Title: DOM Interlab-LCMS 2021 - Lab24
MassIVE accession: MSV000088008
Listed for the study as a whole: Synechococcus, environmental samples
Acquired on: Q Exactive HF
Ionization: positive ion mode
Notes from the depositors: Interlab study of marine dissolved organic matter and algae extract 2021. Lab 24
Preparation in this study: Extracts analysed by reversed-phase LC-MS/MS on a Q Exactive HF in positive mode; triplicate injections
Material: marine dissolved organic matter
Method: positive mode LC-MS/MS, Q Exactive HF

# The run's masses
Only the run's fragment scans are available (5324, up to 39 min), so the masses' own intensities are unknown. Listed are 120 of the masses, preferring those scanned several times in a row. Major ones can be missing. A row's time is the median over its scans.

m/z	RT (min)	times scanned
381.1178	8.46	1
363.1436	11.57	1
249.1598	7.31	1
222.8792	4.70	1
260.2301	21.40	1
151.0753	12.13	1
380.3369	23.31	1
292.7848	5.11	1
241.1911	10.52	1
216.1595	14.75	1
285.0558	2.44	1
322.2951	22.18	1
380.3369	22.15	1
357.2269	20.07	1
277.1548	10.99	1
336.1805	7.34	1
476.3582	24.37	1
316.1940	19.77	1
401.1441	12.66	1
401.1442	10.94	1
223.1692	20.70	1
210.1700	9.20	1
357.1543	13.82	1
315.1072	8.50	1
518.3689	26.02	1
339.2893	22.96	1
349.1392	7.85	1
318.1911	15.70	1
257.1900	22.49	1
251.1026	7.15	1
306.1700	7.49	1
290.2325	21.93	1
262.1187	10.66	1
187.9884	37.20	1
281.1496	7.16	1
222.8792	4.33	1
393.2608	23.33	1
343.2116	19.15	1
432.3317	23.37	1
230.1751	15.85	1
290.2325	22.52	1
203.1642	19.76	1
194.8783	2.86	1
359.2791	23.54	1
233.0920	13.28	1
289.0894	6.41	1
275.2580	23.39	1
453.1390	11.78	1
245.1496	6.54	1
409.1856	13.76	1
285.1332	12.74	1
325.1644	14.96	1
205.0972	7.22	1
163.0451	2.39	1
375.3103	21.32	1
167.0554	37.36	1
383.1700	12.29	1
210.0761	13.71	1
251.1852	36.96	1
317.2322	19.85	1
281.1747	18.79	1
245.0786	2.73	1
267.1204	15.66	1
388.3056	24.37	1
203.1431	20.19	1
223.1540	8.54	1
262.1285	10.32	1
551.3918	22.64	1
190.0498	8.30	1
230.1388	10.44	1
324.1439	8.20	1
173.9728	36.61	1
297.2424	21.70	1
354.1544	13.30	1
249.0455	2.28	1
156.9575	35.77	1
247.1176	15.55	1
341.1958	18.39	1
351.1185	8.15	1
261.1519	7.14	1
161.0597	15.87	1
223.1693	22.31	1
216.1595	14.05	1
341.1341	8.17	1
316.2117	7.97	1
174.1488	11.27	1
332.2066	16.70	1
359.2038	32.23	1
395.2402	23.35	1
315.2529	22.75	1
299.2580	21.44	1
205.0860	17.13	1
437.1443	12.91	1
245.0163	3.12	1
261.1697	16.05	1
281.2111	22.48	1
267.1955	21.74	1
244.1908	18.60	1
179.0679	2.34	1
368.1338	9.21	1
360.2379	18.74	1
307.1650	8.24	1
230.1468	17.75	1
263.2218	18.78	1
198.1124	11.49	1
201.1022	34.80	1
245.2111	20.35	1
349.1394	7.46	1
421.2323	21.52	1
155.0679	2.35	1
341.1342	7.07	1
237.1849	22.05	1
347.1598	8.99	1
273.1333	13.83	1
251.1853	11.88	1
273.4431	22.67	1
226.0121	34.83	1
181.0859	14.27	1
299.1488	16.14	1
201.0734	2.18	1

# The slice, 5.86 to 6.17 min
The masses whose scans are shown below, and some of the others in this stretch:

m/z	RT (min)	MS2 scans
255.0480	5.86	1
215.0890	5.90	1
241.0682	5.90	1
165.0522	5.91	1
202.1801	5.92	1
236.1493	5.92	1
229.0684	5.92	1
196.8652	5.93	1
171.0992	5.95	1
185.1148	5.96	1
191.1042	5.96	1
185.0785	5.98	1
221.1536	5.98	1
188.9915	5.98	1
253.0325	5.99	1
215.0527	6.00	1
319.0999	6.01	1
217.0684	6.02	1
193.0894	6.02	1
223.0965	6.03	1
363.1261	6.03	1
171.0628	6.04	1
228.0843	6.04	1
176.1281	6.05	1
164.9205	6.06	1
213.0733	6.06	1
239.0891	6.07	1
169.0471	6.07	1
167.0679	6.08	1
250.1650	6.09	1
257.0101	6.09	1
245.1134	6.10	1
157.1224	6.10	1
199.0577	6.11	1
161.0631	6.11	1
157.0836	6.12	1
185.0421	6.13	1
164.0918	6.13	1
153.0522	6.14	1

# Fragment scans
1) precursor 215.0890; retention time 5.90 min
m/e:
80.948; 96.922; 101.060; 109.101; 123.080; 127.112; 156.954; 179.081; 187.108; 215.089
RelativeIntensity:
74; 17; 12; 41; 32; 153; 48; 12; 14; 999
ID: Best ion formula, uncertain: C8H16NaO5+. The call may need more than this one scan. Estimated probability 0.74.
Peaks:
101.060: C5H9O2+ (loss of C3H7NaO3)
123.080: C8H11O+
215.089: C8H16NaO5+ (precursor)

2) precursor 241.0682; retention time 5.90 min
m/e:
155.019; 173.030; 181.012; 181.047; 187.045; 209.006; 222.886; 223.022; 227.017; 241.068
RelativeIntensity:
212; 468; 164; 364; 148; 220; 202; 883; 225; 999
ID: Ion formula C9H14NaO6+; adduct and structure open.

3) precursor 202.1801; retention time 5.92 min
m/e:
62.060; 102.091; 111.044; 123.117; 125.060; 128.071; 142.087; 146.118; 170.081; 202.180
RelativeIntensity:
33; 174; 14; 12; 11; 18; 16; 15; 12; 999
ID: Likely 4-Hydroxy-1-(2-hydroxyethyl)-2,2,6,6-tetramethylpiperidine, CC1(C)CC(O)CC(C)(C)N1CCO (C11H23NO2, [M+H]+). Estimated probability 0.73. Likely class: Piperidines.
Peaks:
62.060: C2H8NO+ (loss of C9H16O)
102.091: C5H12NO+ (loss of C6H12O)
123.117: C9H15+
146.118: C7H16NO2+ (loss of C4H8)
202.180: C11H24NO2+ (precursor)
Chance of each structure for C11H23NO2 [M+H]+:
73% 4-Hydroxy-1-(2-hydroxyethyl)-2,2,6,6-tetramethylpiperidine, CC1(C)CC(O)CC(C)(C)N1CCO
4% 1-(2-hydroxyethyl)-2,2,5,6-tetramethylpiperidin-4-ol, CC1C(O)CC(C)(C)N(CCO)C1C
4% 1-(2-hydroxyethyl)-2,2,5,5-tetramethylpiperidin-4-ol, CC1(C)CN(CCO)C(C)(C)CC1O
19% not listed

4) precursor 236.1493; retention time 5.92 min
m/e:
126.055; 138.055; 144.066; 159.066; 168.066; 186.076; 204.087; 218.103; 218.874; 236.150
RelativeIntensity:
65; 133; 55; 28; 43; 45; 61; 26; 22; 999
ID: No confident match or formula.

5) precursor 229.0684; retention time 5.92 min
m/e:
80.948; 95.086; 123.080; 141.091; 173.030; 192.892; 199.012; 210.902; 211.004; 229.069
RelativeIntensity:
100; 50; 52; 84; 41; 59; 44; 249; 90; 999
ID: Ion formula C8H14NaO6+; adduct and structure open. A better scan would help confirm this.

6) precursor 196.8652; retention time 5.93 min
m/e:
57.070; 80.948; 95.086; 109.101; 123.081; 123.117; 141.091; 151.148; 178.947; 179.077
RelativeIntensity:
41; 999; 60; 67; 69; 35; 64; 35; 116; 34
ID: No confident match or formula.

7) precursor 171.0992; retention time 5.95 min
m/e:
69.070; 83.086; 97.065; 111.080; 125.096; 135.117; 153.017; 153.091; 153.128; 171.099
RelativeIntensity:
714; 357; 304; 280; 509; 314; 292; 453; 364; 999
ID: Low-mass fragments fit 97.065 C6H9O+.

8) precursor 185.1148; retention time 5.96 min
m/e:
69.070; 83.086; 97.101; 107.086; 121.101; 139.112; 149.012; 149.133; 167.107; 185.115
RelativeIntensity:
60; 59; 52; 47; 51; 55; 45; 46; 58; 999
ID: Best ion formula, uncertain: C8H18NaO3+. A better scan would help confirm this.

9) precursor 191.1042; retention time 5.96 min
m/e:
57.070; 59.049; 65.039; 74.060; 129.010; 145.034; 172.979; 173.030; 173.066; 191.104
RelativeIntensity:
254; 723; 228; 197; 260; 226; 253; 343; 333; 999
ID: Best ion formula, uncertain: C10H16NaO2+.

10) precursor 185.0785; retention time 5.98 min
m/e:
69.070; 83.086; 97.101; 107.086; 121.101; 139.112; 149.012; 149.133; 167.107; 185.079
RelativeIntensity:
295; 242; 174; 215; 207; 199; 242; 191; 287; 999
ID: Best ion formula, uncertain: C7H14NaO4+.

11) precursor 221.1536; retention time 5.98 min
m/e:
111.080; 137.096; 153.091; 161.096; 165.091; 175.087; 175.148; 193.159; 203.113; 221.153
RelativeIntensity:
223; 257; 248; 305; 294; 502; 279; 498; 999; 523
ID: Likely formula C14H20O2 ([M+H]+, ion C14H21O2+). Estimated probability 0.77.
Peaks:
111.080: C7H11O+ (loss of C7H10O)
137.096: C9H13O+ (loss of C5H8O)
153.091: C9H13O2+ (loss of C5H8)
161.096: C11H13O+ (loss of C3H8O)
165.091: C10H13O2+ (loss of C4H8)
175.148: C13H19+ (loss of CH2O2)
193.159: C13H21O+ (loss of CO)
221.153: C14H21O2+ (precursor)
Chance of each structure for C14H20O2 [M+H]+:
6% 2,6-Di-tert-butyl-1,4-benzoquinone, CC(C)(C)C1=CC(=O)C=C(C(C)(C)C)C1=O
6% 3,5-Di-tert-butyl-o-benzoquinone, CC(C)(C)C1=CC(=O)C(=O)C(C(C)(C)C)=C1
88% not listed

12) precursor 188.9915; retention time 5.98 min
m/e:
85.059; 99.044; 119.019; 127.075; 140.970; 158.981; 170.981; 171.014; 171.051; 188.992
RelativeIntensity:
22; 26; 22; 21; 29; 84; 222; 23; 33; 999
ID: Precursor loses H2O to 170.981, CH2O to 158.981.

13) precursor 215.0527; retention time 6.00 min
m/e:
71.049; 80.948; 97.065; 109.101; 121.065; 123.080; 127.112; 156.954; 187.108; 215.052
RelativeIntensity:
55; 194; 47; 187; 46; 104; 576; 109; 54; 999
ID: Best ion formula, uncertain: C7H12NaO6+.

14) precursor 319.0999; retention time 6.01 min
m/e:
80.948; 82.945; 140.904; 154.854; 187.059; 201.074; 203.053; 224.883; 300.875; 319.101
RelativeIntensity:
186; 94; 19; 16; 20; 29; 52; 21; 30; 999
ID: Likely formula C11H20O9 ([M+Na]+, ion C11H20NaO9+).

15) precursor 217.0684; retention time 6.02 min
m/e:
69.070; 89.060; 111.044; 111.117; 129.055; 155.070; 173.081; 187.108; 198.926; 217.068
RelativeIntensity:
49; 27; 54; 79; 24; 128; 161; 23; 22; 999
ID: Best ion formula, uncertain: C7H14NaO6+. The call may need more than this one scan.

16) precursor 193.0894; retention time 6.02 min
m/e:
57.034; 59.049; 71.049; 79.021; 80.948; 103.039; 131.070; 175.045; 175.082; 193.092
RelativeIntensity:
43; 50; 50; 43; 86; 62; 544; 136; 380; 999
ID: Low-mass fragments fit 131.070 C6H11O3+, 103.039 C4H7O3+, 71.049 C4H7O+, 59.049 C3H7O+, 57.034 C3H5O+.

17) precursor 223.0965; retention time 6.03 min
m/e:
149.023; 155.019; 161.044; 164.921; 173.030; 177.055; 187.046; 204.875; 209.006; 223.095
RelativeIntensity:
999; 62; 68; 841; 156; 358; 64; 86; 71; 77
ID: Likely Diethyl phthalate, CCOC(=O)c1ccccc1C(=O)OCC (C12H14O4, [M+H]+). Estimated probability 0.78.
Peaks:
149.023: C8H5O3+ (loss of C4H10O)
177.055: C10H9O3+ (loss of C2H6O)
223.095: C12H15O4+ (precursor)
Chance of each structure for C12H14O4 [M+H]+:
78% Diethyl phthalate, CCOC(=O)c1ccccc1C(=O)OCC
22% not listed

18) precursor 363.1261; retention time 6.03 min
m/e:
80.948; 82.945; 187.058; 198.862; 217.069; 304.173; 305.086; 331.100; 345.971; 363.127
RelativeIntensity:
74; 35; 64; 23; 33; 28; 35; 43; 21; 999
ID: Likely formula C13H24O10 ([M+Na]+, ion C13H24NaO10+).

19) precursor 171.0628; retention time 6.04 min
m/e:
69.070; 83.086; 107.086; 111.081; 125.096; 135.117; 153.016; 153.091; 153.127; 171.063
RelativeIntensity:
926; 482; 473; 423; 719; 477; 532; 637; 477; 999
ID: Likely formula C6H12O4 ([M+Na]+, ion C6H12NaO4+).

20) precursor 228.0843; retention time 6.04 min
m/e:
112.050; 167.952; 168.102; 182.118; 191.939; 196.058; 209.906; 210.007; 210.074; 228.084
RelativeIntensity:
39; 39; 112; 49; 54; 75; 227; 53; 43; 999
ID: Ion formula C8H15NNaO5+; adduct and structure open. This ion alone may not settle the call.

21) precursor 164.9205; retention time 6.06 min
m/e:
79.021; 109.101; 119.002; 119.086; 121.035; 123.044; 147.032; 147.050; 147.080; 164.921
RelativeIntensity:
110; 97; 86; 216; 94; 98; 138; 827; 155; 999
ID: Unassigned.

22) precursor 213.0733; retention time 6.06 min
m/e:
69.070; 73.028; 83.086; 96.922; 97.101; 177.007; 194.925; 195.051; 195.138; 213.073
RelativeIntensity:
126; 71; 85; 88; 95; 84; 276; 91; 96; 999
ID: Best ion formula, uncertain: C8H14NaO5+. A better scan would help confirm this.

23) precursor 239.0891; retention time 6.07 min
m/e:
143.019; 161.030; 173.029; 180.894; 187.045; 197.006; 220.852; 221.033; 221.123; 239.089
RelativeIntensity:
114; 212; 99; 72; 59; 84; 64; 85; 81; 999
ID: Best ion formula, uncertain: C10H16NaO5+. This ion alone may not settle the call.

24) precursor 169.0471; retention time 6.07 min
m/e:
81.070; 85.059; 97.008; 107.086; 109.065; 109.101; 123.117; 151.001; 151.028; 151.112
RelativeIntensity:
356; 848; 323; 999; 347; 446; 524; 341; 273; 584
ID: Best ion formula, uncertain: C6H10NaO4+. Much of the strong signal is not assigned to this ion.

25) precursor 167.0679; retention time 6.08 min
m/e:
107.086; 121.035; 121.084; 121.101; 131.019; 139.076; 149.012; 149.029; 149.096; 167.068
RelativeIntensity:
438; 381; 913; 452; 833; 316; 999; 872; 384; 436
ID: No annotation.

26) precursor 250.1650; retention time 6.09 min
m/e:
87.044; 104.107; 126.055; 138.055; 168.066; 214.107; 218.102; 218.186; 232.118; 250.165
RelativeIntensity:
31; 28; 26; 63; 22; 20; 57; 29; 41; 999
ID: Precursor loses C6H10O4 to 104.107. Low-mass fragments fit 104.107 C5H14NO+, 87.044 C4H7O2+. Possible markers: 104.107 (choline).

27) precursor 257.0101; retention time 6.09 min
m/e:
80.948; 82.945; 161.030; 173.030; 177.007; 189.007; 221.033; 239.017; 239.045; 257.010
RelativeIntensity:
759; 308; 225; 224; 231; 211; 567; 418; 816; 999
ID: Precursor loses HCl to 221.033.

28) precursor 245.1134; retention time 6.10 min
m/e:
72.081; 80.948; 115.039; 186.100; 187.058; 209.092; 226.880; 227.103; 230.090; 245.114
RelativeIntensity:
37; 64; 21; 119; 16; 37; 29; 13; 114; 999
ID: Likely palythine, COC1C(=N)CC(O)(CO)CC1=NCC(=O)O (C10H16N2O5, [M+H]+). Estimated probability 0.82. Likely class: Carboxylic acids and derivatives.
Peaks:
72.081: C4H10N+ (loss of C6H7NO5)
115.039: C5H7O3+ (loss of C5H10N2O2)
209.092: C10H13N2O3+ (loss of 2 H2O)
227.103: C10H15N2O4+ (loss of H2O)
230.090: C9H14N2O5+•
245.114: C10H17N2O5+ (precursor)
Chance of each structure for C10H16N2O5 [M+H]+:
82% palythine, COC1C(=N)CC(O)(CO)CC1=NCC(=O)O
18% not listed

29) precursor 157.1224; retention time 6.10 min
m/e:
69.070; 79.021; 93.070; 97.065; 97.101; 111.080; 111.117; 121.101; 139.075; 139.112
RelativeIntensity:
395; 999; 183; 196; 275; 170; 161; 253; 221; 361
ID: Likely formula C9H16O2 ([M+H]+, ion C9H17O2+). Estimated probability 0.95.
Peaks:
69.070: C5H9+ (loss of C4H8O2)
93.070: C7H9+
97.065: C6H9O+ (loss of C3H8O)
97.101: C7H13+ (loss of C2H4O2)
111.080: C7H11O+ (loss of C2H6O)
111.117: C8H15+ (loss of CH2O2)
121.101: C9H13+ (loss of 2 H2O)
139.112: C9H15O+ (loss of H2O)
Chance of each structure for C9H16O2 [M+H]+:
10% Delta-nonalactone, CCCCC1CCCC(=O)O1
90% not listed

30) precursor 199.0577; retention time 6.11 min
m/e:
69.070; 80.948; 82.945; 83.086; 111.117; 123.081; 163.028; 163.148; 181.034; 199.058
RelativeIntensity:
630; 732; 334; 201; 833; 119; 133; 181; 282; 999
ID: Best ion formula, uncertain: C7H12NaO5+.

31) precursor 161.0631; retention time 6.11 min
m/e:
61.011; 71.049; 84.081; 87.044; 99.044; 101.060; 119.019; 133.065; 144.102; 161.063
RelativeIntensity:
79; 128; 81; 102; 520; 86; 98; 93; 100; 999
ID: Low-mass fragments fit 101.060 C5H9O2+, 99.044 C5H7O2+, 87.044 C4H7O2+, 84.081 C5H10N+, 71.049 C4H7O+. Possible markers: 84.081 (lysine or pipecolate immonium).

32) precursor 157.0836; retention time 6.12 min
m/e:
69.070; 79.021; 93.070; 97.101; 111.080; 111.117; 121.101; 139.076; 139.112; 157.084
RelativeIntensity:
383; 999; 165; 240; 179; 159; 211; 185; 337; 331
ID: Likely formula C6H14O3 ([M+Na]+, ion C6H14NaO3+). Much of the strong signal is not assigned to this ion.

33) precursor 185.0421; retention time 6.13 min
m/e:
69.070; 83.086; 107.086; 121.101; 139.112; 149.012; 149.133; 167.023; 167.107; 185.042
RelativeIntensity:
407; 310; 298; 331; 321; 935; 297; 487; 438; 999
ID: Ion formula C6H10NaO5+; adduct and structure open.

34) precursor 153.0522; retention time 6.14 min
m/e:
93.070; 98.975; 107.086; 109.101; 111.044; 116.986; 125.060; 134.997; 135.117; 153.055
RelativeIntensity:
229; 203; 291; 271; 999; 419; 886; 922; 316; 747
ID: Low-mass fragments fit 111.044 C6H7O2+.

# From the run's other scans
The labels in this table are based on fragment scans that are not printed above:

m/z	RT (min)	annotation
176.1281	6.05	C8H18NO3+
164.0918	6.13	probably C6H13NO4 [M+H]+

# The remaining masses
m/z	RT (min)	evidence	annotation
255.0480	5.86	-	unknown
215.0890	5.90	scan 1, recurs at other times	tentatively C8H16NaO5+ (perhaps background, or a peak's tail)
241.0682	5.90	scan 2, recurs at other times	probably C9H14NaO6+ (perhaps background, or a peak's tail)
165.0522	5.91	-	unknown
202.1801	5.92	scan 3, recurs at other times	likely 4-Hydroxy-1-(2-hydroxyethyl)-2,2,6,6-tetramethylpiperidine, C11H23NO2 [M+H]+, usually a lab contaminant (perhaps background, or a peak's tail)
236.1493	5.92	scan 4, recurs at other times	unknown (perhaps background, or a peak's tail)
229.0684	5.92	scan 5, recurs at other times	probably C8H14NaO6+ (perhaps background, or a peak's tail)
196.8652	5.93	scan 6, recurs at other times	unknown (perhaps background, or a peak's tail)
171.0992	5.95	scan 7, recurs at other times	unknown (perhaps background, or a peak's tail)
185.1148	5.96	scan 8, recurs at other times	tentatively C8H18NaO3+ (perhaps background, or a peak's tail)
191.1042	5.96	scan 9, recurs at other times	tentatively C10H16NaO2+ (perhaps background, or a peak's tail)
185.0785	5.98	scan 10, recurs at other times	tentatively C7H14NaO4+ (perhaps background, or a peak's tail)
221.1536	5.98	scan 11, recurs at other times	probably C14H20O2 [M+H]+ (perhaps background, or a peak's tail)
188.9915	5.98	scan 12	unknown
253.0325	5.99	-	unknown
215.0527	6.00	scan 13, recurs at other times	tentatively C7H12NaO6+ (perhaps background, or a peak's tail)
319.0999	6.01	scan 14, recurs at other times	probably C11H20O9 [M+Na]+ (perhaps background, or a peak's tail)
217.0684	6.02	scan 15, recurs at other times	tentatively C7H14NaO6+ (perhaps background, or a peak's tail)
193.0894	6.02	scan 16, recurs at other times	unknown (perhaps background, or a peak's tail)
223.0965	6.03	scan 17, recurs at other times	likely Diethyl phthalate, C12H14O4 [M+H]+, usually a lab contaminant (perhaps background, or a peak's tail)
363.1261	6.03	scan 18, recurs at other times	probably C13H24O10 [M+Na]+ (perhaps background, or a peak's tail)
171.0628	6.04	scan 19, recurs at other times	probably C6H12O4 [M+Na]+ (perhaps background, or a peak's tail)
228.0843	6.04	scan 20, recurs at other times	probably C8H15NNaO5+ (perhaps background, or a peak's tail)
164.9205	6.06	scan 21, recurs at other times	unknown (perhaps background, or a peak's tail)
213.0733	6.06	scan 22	tentatively C8H14NaO5+
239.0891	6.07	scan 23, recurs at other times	tentatively C10H16NaO5+ (perhaps background, or a peak's tail)
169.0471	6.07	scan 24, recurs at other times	tentatively C6H10NaO4+ (the spectrum may be mixed) (perhaps background, or a peak's tail)
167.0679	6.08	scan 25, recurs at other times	unknown (perhaps background, or a peak's tail)
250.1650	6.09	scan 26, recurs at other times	unknown (perhaps background, or a peak's tail)
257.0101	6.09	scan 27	unknown
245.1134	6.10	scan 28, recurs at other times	likely palythine, C10H16N2O5 [M+H]+ (perhaps background, or a peak's tail)
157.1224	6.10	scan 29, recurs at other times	probably C9H16O2 [M+H]+ (perhaps background, or a peak's tail)
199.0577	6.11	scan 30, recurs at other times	tentatively C7H12NaO5+ (perhaps background, or a peak's tail)
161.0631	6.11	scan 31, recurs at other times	unknown (perhaps background, or a peak's tail)
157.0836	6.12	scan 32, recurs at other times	probably C6H14O3 [M+Na]+ (the spectrum may be mixed) (perhaps background, or a peak's tail)
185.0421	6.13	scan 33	probably C6H10NaO5+
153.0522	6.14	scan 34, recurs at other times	unknown (perhaps background, or a peak's tail)